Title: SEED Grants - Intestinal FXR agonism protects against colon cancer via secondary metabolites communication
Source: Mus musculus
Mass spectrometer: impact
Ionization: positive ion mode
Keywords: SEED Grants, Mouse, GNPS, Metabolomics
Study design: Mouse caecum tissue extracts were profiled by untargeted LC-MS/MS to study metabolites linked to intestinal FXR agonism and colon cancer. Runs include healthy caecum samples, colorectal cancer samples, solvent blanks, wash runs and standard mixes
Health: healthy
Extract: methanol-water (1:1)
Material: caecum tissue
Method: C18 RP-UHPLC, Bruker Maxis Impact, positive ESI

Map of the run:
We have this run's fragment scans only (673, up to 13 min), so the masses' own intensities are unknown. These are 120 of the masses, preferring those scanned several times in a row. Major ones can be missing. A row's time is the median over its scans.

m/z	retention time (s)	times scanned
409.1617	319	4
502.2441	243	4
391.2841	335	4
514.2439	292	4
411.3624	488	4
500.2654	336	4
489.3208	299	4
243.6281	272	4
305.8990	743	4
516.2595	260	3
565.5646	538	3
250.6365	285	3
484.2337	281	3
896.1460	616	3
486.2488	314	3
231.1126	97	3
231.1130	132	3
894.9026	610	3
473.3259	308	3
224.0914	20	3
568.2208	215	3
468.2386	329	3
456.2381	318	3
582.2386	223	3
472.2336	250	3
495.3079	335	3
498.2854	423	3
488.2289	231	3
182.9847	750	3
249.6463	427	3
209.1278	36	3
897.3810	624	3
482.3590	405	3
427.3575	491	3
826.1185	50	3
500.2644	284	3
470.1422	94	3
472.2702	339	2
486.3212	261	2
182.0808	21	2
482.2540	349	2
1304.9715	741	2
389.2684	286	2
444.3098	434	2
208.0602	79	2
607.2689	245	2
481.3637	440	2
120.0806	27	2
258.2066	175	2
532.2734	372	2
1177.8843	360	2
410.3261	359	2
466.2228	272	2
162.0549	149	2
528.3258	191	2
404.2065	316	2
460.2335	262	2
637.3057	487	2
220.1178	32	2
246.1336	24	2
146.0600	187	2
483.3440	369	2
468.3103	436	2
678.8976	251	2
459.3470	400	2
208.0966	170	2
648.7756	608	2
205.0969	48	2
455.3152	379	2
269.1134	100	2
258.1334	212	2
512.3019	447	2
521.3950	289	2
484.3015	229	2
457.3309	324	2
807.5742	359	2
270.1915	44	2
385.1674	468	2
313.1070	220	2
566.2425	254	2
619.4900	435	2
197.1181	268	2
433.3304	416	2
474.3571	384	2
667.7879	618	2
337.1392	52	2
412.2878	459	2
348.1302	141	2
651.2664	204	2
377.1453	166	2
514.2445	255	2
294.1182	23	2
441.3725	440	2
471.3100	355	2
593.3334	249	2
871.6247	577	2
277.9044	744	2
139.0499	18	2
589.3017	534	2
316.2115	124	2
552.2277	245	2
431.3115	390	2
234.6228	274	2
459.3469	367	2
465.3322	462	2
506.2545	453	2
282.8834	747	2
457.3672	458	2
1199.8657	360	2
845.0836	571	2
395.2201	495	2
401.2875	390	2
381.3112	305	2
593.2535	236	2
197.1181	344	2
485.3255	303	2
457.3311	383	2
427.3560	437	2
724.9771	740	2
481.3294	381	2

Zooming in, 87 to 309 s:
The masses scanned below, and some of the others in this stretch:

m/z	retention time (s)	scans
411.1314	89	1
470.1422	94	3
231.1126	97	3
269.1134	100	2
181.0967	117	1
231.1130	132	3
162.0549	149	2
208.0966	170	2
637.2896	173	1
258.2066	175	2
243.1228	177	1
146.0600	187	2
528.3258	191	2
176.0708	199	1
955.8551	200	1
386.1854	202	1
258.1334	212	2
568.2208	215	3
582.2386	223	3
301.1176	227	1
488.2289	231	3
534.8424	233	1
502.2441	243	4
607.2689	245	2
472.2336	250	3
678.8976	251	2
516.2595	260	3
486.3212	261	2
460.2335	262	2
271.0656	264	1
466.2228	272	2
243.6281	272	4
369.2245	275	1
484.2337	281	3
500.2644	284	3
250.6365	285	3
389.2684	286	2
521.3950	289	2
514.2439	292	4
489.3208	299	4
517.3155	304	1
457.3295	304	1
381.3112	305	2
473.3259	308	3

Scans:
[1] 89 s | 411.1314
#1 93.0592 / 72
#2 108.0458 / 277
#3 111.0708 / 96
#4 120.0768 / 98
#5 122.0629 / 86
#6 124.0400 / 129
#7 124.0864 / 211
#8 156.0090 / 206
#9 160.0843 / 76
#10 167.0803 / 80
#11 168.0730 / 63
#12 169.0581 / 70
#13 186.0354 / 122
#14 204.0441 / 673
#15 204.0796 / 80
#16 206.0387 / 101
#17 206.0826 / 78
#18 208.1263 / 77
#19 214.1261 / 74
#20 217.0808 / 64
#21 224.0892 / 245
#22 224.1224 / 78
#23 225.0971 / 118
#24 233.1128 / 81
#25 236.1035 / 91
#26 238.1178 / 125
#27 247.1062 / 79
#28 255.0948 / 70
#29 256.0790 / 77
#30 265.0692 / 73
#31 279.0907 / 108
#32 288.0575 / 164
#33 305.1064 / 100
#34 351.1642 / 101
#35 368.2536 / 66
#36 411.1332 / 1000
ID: Ion formula probably C17H23N4O6S+. This scan alone may not settle the call. Confidence 0.71.
Candidates for C17H22N4O6S [M+H]+, with the chance of each: Cc1cc(C)nc(NS(=O)(=O)c2ccc(NC3OCC(O)C(O)C3O)cc2)n1 (in silico) 10% | something else 90%
Fragment ions: 120.0768 C3H10N3O2+ | 122.0629 C4H12NOS+ | 124.0400 C6H6NO2+ | 124.0864 C6H10N3+ | 206.0387 C9H8N3OS+ | 214.1261 C11H20NOS+ (C6H3N3O5 lost) | 217.0808 C8H13N2O5+ (C9H10N2OS lost) | 224.0892 C9H12N4O3+• | 224.1224 C13H20OS+• | 225.0971 C9H13N4O3+ (C8H10O3S lost) | 233.1128 C9H17N2O5+ (C8H6N2OS lost) | 236.1035 C11H14N3O3+ (C6H9NO3S lost) | 238.1178 C11H16N3O3+ (C6H7NO3S lost) | 255.0948 C15H15N2S+ (C2H8N2O6 lost) | 256.0790 C15H14NOS+ (C2H9N3O5 lost) | 265.0692 C11H11N3O5+• | 279.0907 C12H15N4O2S+ (C5H8O4 lost) | 305.1064 C14H17N4O2S+ (C3H6O4 lost) | 411.1332 C17H23N4O6S+ (precursor)

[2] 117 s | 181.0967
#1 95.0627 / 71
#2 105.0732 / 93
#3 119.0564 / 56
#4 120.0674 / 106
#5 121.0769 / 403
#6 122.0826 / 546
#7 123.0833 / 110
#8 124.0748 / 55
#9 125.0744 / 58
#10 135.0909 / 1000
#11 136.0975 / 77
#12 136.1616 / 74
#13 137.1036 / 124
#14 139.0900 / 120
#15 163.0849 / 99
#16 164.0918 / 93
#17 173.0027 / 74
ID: Ion formula probably C9H13N2O2+. The call may need more than this one scan.

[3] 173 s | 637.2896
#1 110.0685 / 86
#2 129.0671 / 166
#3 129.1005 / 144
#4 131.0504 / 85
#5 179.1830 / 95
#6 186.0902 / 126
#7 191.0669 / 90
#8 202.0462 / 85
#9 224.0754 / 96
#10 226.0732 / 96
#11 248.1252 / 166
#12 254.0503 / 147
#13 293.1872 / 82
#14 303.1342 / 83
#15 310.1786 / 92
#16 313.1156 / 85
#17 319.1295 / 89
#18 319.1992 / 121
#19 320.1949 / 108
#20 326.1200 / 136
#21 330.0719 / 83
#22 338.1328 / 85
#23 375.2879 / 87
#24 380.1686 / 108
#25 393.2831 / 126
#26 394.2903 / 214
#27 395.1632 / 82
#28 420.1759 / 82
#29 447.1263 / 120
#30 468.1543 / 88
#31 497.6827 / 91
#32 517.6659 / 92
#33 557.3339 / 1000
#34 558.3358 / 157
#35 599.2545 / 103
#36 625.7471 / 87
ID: Precursor loses SO3 to 557.3339.

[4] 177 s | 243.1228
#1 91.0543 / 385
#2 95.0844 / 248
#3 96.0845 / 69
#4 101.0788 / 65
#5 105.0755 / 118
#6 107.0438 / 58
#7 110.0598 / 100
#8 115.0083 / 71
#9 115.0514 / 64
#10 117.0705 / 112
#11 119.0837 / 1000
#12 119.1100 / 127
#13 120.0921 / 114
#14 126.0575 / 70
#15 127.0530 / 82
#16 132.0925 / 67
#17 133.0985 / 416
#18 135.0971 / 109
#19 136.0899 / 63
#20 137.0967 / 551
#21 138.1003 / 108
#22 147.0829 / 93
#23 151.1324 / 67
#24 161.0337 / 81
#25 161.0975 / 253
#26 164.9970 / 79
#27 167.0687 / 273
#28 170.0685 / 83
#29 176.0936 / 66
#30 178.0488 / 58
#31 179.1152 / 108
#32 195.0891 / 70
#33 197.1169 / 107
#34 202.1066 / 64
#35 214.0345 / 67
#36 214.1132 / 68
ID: Ion formula probably C12H19O5+.

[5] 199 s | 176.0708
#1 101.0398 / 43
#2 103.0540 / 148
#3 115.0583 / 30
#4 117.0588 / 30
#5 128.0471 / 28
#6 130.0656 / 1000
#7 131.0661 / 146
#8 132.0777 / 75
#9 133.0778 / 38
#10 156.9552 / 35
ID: Precursor loses CH2O2 to 130.0656. By mass alone: 103.0540 C8H7+.

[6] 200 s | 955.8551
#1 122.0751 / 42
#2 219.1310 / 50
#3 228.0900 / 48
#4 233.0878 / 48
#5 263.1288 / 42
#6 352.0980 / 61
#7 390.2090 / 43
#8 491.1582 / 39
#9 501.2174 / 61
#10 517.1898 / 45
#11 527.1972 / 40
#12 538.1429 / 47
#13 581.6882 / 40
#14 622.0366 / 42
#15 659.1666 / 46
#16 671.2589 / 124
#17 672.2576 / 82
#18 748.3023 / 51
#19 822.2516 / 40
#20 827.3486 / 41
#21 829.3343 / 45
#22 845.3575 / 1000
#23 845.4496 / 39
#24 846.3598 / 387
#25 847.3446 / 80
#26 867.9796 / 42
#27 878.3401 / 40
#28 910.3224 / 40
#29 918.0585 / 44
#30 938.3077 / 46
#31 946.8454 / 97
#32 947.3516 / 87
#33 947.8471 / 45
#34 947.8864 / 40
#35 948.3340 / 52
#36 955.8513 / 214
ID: Ion formula probably C57H116N2O6P+. Much of the strong signal is not assigned to this ion.

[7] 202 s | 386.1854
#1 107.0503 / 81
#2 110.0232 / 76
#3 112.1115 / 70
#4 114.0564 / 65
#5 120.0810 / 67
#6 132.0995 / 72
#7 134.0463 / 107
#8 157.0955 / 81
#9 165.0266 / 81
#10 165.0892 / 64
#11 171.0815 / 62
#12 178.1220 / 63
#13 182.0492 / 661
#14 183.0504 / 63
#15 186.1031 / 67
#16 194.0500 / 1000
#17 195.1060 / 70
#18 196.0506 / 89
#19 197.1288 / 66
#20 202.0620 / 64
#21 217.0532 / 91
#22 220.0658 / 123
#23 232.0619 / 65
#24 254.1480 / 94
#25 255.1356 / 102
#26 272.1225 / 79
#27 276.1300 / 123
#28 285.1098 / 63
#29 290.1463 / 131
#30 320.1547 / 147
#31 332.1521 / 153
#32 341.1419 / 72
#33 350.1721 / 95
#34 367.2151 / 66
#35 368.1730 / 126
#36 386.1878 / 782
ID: By mass alone: 134.0463 C5H4N5+, 120.0810 C8H10N+, 112.1115 C7H14N+, 110.0232 C5H4NO2+. Tentative formulas, best first: C16H28N5O4S+, score 0.14.

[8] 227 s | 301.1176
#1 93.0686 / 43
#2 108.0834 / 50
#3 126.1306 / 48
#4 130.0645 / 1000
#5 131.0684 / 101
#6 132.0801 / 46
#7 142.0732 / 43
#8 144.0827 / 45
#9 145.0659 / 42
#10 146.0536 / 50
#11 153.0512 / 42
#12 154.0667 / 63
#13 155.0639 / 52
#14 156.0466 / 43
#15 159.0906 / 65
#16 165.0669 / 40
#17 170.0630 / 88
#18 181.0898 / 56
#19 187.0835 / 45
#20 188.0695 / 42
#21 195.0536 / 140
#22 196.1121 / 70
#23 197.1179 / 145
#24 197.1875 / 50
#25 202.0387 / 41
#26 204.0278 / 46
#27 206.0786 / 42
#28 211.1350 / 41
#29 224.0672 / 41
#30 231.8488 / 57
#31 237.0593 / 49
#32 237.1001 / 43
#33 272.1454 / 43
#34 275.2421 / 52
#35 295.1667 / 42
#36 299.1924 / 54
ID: Ion C16H17N2O4+, likely [M+H]+ of C16H16N2O4; structure open. Confidence 0.78.
Fragment ions: 130.0645 C9H8N+ (C7H9NO4 lost) | 132.0801 C9H10N+ (C7H7NO4 lost) | 159.0906 C10H11N2+ (C6H6O4 lost) | 188.0695 C11H10NO2+ (C5H7NO2 lost) | 196.1121 C14H14N+ (C2H3NO4 lost)

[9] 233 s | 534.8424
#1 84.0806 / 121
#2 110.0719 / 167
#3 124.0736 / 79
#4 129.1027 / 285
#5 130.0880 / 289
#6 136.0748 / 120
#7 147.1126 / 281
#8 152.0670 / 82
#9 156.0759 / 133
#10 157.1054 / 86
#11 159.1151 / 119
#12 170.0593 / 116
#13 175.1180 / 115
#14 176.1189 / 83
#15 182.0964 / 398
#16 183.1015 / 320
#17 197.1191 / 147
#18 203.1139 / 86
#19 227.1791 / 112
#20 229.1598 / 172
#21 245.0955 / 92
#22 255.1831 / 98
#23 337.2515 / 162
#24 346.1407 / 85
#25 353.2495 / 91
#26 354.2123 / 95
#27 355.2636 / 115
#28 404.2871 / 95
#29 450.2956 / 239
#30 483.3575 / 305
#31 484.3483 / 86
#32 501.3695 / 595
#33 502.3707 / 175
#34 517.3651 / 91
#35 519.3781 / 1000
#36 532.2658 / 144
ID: By mass alone: 147.1126 C6H15N2O2+, 84.0806 C5H10N+.

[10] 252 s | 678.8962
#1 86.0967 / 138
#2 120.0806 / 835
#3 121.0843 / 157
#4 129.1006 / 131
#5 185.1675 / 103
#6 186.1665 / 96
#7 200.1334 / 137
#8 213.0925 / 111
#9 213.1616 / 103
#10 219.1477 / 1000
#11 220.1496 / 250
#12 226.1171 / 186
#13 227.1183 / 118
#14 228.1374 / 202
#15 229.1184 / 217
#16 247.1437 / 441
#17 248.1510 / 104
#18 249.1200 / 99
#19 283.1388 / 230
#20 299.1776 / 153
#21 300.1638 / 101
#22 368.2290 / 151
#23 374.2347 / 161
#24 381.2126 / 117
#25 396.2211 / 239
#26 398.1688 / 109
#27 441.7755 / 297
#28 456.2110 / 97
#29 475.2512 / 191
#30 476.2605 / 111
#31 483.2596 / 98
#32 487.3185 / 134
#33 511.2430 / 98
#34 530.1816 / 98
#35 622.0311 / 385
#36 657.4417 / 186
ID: By mass alone: 120.0806 C8H10N+, 86.0967 C5H12N+.

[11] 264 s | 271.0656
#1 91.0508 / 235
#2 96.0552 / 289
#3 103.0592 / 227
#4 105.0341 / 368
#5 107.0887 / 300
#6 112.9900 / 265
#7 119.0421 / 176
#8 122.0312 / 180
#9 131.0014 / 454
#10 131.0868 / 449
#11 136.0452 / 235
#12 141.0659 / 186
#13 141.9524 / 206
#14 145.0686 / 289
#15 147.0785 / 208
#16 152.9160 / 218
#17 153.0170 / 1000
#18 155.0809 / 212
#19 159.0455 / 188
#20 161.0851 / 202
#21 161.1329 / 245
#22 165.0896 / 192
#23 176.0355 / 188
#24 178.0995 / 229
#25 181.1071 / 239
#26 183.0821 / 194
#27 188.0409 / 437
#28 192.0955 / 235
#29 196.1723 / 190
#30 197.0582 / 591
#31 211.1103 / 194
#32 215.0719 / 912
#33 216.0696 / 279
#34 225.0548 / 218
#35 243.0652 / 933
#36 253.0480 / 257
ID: By mass alone: 141.0659 C6H9N2O2+, 96.0552 C4H6N3+.

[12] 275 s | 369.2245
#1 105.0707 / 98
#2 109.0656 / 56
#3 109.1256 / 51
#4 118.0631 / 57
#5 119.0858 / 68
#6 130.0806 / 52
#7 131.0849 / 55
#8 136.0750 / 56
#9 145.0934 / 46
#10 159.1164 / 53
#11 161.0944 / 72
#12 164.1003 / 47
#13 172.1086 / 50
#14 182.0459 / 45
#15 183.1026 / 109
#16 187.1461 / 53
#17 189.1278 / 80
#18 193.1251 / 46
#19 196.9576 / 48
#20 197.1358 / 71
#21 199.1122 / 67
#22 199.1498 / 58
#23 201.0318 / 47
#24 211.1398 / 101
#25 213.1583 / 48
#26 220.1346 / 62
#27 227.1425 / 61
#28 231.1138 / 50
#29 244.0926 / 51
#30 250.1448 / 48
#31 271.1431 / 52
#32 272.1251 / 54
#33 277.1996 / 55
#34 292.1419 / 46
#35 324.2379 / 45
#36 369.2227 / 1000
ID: Ion formula probably C18H34NaO6+. This ion alone may not settle the call.

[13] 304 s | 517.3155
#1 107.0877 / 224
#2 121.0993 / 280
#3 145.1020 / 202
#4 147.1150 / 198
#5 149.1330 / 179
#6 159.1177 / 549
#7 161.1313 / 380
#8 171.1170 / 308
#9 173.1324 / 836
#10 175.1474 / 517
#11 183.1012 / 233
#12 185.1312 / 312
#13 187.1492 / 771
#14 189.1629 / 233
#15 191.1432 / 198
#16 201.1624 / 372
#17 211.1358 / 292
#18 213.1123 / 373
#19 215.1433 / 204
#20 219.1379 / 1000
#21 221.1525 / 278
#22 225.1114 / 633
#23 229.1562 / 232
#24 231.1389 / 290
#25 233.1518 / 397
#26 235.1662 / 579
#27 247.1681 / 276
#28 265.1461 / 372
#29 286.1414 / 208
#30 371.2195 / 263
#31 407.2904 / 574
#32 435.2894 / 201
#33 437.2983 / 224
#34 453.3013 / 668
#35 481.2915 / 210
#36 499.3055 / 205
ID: Composition C30H45O7+; not identified further. This scan alone may not settle the call.

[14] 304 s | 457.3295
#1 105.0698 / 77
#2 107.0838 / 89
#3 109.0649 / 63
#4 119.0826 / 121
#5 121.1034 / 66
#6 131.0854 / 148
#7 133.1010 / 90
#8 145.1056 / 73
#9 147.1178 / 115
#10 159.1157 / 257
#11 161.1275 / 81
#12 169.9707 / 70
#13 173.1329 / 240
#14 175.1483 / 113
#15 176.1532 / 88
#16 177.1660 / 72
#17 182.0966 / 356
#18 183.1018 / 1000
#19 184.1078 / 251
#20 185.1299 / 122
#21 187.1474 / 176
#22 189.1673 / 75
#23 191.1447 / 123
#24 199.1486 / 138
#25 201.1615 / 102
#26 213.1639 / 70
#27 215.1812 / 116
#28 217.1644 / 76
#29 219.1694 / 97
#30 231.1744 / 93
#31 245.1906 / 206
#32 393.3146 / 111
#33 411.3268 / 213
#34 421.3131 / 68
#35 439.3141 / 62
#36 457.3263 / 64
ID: Ion formula probably C29H45O4+. This scan alone may not settle the call. Confidence 0.78.
Fragment ions: 105.0698 C8H9+ | 109.0649 C7H9O+ | 131.0854 C10H11+ | 133.1010 C10H13+ | 159.1157 C12H15+ | 173.1329 C13H17+ | 175.1483 C13H19+ | 183.1018 C10H15O3+ | 187.1474 C14H19+ | 199.1486 C15H19+ | 213.1639 C16H21+ | 231.1744 C16H23O+ | 245.1906 C17H25O+ | 393.3146 C28H41O+ (CH2O2 + H2O lost) | 457.3263 C29H45O4+ (precursor)

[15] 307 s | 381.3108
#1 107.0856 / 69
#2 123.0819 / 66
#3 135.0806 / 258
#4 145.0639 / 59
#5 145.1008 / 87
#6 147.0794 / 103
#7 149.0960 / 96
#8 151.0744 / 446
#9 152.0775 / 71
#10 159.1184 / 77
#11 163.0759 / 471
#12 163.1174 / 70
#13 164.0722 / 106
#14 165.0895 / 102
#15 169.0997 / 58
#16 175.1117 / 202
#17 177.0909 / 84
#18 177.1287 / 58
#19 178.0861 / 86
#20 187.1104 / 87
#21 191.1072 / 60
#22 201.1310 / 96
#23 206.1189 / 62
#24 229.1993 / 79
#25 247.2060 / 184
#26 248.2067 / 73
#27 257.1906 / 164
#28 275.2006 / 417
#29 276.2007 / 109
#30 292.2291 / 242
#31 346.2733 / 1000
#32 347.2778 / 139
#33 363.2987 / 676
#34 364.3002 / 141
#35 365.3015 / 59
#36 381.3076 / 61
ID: Ion formula probably C22H41N2O3+. Confidence 0.55.
Fragment ions: 107.0856 C8H11+ | 135.0806 C9H11O+ | 145.0639 C10H9O+ | 145.1008 C11H13+ | 147.0794 C10H11O+ | 149.0960 C10H13O+ | 151.0744 C9H11O2+ | 163.0759 C10H11O2+ | 175.1117 C12H15O+ | 177.0909 C11H13O2+ | 178.0861 C10H12NO2+ | 191.1072 C12H15O2+ | 247.2060 C17H27O+ (C5H14N2O2 lost) | 346.2733 C22H36NO2+ (H2O + NH3 lost) | 381.3076 C22H41N2O3+ (precursor)

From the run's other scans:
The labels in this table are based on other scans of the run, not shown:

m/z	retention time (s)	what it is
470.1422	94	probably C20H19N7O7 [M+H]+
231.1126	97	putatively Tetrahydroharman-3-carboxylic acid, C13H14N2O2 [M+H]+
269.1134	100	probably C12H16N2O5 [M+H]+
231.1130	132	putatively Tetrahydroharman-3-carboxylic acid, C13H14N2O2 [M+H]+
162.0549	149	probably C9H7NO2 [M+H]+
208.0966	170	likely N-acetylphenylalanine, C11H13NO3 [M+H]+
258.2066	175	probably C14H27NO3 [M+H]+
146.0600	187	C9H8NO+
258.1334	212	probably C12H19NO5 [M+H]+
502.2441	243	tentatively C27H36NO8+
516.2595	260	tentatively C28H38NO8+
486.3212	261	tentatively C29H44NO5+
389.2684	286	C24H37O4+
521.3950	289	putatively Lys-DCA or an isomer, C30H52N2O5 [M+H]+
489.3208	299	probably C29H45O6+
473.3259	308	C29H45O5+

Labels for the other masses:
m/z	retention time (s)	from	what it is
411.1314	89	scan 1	tentatively C17H23N4O6S+
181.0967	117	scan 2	tentatively C9H13N2O2+
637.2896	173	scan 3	unknown
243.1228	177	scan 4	tentatively C12H19O5+
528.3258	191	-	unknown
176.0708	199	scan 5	unknown
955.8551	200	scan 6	tentatively C57H116N2O6P+ (the spectrum may be mixed)
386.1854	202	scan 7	unknown
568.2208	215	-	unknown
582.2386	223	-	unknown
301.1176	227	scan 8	probably C16H16N2O4 [M+H]+
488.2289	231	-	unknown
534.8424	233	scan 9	unknown
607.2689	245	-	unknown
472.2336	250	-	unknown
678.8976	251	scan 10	unknown
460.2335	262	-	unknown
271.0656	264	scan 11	unknown
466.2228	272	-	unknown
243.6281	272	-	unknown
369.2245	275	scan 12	tentatively C18H34NaO6+
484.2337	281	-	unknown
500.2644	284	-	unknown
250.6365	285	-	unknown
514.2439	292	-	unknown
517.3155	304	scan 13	probably C30H45O7+
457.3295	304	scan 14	tentatively C29H45O4+
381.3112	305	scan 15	tentatively C22H41N2O3+